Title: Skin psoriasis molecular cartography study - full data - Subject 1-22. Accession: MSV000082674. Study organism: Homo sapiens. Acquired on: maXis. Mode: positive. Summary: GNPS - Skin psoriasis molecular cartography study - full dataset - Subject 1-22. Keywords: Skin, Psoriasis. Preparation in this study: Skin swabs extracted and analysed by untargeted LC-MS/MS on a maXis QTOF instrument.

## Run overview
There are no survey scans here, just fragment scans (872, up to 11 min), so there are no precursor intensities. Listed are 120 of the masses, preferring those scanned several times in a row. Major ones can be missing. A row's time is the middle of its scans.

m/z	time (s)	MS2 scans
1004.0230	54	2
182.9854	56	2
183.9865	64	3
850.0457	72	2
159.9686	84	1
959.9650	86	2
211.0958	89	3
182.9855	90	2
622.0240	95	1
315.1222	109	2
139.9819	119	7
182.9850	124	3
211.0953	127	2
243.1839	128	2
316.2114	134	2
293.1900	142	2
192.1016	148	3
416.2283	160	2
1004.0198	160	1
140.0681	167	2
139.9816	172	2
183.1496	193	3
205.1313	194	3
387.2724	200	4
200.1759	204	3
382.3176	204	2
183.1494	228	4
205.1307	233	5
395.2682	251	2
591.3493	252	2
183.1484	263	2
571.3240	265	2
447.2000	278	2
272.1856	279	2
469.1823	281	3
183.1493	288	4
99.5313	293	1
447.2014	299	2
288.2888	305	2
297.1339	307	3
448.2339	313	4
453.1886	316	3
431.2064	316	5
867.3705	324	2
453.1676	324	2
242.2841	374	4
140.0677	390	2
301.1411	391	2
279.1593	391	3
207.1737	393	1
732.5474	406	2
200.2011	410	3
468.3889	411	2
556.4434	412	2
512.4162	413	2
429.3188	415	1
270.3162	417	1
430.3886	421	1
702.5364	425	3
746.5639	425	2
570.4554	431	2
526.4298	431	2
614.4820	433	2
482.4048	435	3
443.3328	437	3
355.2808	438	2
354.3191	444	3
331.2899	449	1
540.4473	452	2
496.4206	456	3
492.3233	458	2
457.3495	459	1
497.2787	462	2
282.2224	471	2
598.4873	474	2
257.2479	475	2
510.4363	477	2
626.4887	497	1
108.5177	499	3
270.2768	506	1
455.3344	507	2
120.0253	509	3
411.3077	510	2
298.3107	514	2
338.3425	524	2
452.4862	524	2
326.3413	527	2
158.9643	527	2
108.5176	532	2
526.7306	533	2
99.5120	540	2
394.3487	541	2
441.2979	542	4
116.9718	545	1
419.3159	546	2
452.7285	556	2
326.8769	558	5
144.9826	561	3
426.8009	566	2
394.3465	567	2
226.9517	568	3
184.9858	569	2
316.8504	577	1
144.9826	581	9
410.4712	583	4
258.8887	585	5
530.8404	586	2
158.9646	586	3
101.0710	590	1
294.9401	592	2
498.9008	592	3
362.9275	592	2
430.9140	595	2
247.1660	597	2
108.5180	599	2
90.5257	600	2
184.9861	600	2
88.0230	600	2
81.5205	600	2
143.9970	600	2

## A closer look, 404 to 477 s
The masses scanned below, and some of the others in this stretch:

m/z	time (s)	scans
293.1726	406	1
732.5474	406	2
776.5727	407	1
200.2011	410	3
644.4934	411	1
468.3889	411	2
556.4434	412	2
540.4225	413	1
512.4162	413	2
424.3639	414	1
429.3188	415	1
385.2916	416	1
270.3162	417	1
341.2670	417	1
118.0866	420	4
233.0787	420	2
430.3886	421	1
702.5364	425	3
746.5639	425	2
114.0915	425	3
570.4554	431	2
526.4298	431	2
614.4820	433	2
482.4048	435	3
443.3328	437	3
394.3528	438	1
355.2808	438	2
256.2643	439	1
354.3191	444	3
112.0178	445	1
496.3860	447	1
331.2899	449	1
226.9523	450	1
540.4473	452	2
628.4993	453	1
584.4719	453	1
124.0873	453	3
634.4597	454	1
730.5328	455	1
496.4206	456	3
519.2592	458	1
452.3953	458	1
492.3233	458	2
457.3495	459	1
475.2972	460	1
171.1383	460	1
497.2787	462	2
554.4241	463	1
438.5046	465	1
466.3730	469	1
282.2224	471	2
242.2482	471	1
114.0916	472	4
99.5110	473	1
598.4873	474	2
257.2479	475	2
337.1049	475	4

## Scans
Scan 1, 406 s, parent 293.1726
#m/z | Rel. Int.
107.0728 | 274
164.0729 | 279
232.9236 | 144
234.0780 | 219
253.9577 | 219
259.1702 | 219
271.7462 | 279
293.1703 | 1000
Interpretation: Ion formula C15H26NaO4+; adduct and structure open. Another ion of the same compound would help confirm this. Some main peaks are unassigned, so the spectrum may be mixed.

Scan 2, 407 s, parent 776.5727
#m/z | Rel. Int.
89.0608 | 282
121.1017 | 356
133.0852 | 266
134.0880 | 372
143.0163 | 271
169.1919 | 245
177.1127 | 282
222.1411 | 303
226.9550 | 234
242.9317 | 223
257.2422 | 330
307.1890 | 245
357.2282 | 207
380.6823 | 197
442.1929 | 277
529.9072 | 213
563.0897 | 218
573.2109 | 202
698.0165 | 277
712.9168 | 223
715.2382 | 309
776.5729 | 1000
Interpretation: Best ion formula, uncertain: C38H82NO14+. The call may need more than this one scan. Some main peaks are unassigned, so the spectrum may be mixed.

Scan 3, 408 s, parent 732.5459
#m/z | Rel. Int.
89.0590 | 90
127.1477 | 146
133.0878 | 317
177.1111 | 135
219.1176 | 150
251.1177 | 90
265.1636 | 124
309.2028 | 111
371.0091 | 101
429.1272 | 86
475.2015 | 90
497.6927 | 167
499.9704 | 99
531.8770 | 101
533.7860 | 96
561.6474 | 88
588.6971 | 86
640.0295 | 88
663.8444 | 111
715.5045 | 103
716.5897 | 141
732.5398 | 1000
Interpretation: Best ion formula, uncertain: C36H78NO13+.

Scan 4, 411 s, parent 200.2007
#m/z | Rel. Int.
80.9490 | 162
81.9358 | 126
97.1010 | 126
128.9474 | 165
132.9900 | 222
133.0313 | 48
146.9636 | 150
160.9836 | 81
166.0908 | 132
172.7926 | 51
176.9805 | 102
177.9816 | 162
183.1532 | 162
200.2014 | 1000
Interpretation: Best ion formula, uncertain: C12H26NO+. Some main peaks are unassigned, so the spectrum may be mixed.

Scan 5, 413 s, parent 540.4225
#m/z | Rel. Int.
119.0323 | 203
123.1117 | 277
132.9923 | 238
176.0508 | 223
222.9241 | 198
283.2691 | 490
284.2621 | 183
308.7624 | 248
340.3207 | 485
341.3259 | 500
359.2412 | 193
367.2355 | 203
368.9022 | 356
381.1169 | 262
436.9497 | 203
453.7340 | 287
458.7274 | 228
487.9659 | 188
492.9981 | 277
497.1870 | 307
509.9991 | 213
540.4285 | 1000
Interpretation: Best ion formula, uncertain: C31H58NO6+. This scan alone may not settle the call. Some main peaks are unassigned, so the spectrum may be mixed.

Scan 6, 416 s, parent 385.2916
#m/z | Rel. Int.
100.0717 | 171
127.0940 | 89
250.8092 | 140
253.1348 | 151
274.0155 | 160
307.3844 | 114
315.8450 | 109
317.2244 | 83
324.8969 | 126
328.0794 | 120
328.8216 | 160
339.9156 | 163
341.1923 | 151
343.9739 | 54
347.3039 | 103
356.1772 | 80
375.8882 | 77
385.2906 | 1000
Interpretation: Best ion formula, uncertain: C20H42NaO5+. Another ion of the same compound would help confirm this.

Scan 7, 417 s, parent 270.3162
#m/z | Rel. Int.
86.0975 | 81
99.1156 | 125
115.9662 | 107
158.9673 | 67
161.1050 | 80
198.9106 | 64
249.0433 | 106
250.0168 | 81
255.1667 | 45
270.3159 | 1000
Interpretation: Best ion formula, uncertain: C18H40N+.

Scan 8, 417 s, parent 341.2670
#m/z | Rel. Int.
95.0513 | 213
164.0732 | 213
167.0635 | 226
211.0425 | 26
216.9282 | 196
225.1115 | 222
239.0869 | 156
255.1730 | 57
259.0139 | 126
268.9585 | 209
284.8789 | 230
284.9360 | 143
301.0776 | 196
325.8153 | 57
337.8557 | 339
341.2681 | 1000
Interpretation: Ion formula C18H38NaO4+; adduct and structure open. Another ion of the same compound would help confirm this. Some main peaks are unassigned, so the spectrum may be mixed.

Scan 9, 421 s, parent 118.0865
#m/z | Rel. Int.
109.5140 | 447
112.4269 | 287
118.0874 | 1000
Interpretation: Best ion formula, uncertain: C5H12NO2+. This scan alone may not settle the call.

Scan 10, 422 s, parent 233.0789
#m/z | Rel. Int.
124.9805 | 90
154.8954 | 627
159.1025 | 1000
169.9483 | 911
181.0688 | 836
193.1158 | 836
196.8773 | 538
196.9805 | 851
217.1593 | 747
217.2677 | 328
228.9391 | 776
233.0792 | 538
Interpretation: Best ion formula, uncertain: C11H14NaO4+. This scan alone may not settle the call. Some main peaks are unassigned, so the spectrum may be mixed.

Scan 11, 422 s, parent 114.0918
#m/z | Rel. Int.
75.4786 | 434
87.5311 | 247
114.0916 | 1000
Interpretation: Best ion formula, uncertain: C6H12NO+. This scan alone may not settle the call.

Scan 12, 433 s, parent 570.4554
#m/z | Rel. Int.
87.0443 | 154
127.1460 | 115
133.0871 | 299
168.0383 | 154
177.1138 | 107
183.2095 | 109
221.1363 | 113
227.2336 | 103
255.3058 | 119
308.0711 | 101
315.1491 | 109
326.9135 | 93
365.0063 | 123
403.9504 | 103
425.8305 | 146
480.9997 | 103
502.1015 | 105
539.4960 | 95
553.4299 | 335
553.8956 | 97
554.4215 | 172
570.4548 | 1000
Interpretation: Losses from the precursor: NH3 to 553.4299. No formula scored well. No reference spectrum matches.

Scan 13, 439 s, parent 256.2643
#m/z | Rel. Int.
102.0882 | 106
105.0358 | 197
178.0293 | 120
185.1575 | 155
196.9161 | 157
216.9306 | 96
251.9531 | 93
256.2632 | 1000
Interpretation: Best ion formula, uncertain: C16H34NO+. This scan alone may not settle the call.

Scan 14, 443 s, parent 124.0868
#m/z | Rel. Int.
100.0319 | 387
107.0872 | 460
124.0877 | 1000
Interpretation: Best ion formula, uncertain: C6H10N3+. This scan alone may not settle the call.

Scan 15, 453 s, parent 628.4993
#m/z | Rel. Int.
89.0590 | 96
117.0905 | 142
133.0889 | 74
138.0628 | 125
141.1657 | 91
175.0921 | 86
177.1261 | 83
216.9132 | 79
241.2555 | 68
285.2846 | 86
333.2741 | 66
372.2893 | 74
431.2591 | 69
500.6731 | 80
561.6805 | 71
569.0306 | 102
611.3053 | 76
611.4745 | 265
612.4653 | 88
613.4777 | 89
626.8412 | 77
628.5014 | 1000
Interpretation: Best ion formula, uncertain: C32H70NO10+.

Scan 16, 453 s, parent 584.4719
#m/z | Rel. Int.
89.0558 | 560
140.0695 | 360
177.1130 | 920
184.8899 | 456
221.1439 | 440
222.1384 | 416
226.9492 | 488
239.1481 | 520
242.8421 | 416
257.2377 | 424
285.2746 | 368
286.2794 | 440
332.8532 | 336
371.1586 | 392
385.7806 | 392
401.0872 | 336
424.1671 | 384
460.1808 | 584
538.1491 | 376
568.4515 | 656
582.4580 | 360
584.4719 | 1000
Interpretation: Best ion formula, uncertain: C30H66NO9+. Some main peaks are unassigned, so the spectrum may be mixed.

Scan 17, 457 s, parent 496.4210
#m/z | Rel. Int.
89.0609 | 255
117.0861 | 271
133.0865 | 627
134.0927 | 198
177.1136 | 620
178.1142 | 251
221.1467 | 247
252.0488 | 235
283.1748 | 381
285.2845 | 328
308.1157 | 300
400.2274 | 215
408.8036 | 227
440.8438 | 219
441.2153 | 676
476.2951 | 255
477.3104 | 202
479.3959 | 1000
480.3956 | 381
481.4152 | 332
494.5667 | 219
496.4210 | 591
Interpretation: Best ion formula, uncertain: C26H58NO7+. Some main peaks are unassigned, so the spectrum may be mixed.

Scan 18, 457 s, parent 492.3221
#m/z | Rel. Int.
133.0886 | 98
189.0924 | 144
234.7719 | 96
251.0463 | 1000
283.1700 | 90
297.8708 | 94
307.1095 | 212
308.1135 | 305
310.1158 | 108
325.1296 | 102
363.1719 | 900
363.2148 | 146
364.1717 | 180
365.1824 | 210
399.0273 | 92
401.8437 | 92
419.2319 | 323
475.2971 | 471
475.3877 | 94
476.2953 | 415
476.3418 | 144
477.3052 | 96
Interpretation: Best ion formula, uncertain: C28H47NO4P+. Another ion of the same compound would help confirm this. Estimated probability 0.76.
Peaks:
m/z 476.2953 C27H43NO4P+
m/z 475.2971 C28H44O4P+
m/z 419.2319 C24H36O4P+
m/z 363.1719 C20H28O4P+
m/z 307.1095 C16H20O4P+
m/z 251.0463 C12H12O4P+

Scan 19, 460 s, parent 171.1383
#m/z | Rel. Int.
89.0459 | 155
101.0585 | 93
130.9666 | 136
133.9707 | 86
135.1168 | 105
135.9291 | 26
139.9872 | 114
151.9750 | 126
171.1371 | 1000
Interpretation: Best ion formula, uncertain: C10H19O2+.

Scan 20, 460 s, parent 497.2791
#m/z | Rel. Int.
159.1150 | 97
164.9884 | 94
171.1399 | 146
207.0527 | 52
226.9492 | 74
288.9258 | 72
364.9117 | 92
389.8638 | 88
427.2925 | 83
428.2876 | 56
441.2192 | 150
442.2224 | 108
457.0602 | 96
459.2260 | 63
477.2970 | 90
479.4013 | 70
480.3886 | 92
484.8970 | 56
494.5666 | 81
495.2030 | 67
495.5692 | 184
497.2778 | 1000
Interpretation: Ion formula C28H43NaO4P+; adduct and structure open. Another ion of the same compound would help confirm this.

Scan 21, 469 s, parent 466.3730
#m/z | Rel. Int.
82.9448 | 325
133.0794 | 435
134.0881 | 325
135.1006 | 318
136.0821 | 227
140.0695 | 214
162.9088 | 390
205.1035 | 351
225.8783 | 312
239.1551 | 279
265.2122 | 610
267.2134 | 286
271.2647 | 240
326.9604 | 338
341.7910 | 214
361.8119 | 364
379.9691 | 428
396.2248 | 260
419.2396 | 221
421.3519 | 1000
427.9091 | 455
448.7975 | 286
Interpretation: Losses from the precursor: CH3NO to 421.3519. No formula scored well. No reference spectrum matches.

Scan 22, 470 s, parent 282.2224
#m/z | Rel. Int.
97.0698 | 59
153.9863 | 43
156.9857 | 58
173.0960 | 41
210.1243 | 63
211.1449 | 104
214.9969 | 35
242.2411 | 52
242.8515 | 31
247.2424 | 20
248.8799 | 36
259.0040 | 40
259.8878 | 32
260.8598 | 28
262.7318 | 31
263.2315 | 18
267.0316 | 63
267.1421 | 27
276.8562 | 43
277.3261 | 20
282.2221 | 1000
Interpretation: Best ion formula, uncertain: C20H28N+. This scan alone may not settle the call.

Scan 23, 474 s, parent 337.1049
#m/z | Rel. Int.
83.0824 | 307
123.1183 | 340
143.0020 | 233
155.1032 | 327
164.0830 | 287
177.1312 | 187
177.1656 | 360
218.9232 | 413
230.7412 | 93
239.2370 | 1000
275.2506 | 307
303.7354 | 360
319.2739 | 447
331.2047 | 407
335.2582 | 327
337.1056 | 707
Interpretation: Best ion formula, uncertain: C18H18NaO5+. Another ion of the same compound would help confirm this. Some main peaks are unassigned, so the spectrum may be mixed.

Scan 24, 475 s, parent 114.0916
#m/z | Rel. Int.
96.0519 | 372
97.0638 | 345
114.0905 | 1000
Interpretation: Best ion formula, uncertain: C6H12NO+. Another ion of the same compound would help confirm this.

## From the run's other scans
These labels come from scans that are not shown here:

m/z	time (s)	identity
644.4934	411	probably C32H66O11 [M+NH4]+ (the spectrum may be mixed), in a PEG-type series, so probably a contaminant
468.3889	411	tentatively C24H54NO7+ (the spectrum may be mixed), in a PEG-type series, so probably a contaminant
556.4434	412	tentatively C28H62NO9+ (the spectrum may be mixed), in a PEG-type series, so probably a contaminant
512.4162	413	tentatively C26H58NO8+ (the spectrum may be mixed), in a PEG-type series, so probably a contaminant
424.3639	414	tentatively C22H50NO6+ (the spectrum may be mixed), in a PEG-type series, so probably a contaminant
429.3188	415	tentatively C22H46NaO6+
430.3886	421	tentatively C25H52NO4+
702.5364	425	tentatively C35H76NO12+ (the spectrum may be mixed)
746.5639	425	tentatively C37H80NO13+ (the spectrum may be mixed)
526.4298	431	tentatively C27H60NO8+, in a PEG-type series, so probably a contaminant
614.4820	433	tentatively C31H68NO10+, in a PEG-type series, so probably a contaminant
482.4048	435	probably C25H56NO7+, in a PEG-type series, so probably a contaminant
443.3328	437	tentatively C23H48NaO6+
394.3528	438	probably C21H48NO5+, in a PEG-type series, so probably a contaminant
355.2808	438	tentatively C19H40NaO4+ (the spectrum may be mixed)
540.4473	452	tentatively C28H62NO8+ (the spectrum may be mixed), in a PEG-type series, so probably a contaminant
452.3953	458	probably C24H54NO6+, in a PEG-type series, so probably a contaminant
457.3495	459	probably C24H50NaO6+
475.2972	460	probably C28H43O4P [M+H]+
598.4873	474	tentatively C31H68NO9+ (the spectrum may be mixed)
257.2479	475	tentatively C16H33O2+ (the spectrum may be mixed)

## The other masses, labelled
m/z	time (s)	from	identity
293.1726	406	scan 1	probably C15H26NaO4+ (the spectrum may be mixed)
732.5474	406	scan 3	tentatively C36H78NO13+
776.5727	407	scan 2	tentatively C38H82NO14+ (the spectrum may be mixed)
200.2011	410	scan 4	tentatively C12H26NO+ (the spectrum may be mixed)
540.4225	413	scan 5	tentatively C31H58NO6+ (the spectrum may be mixed)
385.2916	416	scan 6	tentatively C20H42NaO5+
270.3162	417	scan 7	tentatively C18H40N+
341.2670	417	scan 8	probably C18H38NaO4+ (the spectrum may be mixed)
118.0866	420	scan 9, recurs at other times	tentatively C5H12NO2+ (perhaps background, or a peak's tail)
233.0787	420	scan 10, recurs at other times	tentatively C11H14NaO4+ (the spectrum may be mixed) (perhaps background, or a peak's tail)
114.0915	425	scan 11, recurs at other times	tentatively C6H12NO+ (perhaps background, or a peak's tail)
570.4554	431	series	likely a PEG-type polymer or detergent, one of a series with steps of C2H4O
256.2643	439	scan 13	tentatively C16H34NO+
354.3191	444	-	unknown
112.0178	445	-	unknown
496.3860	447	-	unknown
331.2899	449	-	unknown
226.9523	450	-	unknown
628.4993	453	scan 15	tentatively C32H70NO10+, in a PEG-type series, so probably a contaminant
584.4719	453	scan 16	tentatively C30H66NO9+ (the spectrum may be mixed), in a PEG-type series, so probably a contaminant
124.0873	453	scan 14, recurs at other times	tentatively C6H10N3+ (perhaps background, or a peak's tail)
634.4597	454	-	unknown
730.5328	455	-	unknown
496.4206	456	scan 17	tentatively C26H58NO7+ (the spectrum may be mixed), in a PEG-type series, so probably a contaminant
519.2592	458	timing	probably [M+2Na-H]+ of the molecule that gives 475.2972 (C28H43O4P)
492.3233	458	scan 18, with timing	probably [M+NH4]+ of the molecule that gives 475.2972 (C28H43O4P)
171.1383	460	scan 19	tentatively C10H19O2+
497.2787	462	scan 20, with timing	probably [M+Na]+ of the molecule that gives 475.2972 (C28H43O4P)
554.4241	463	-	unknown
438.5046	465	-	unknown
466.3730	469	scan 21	unknown
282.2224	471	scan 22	tentatively C20H28N+
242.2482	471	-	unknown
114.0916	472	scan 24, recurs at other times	tentatively C6H12NO+ (perhaps background, or a peak's tail)
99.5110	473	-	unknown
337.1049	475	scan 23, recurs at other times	tentatively C18H18NaO5+ (the spectrum may be mixed) (perhaps background, or a peak's tail)

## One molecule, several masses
- At 460 s, 4 masses probably come from one molecule, C28H43O4P: 475.2972 [M+H]+, 497.2787 [M+Na]+, 492.3233 [M+NH4]+ and 519.2592 [M+2Na-H]+.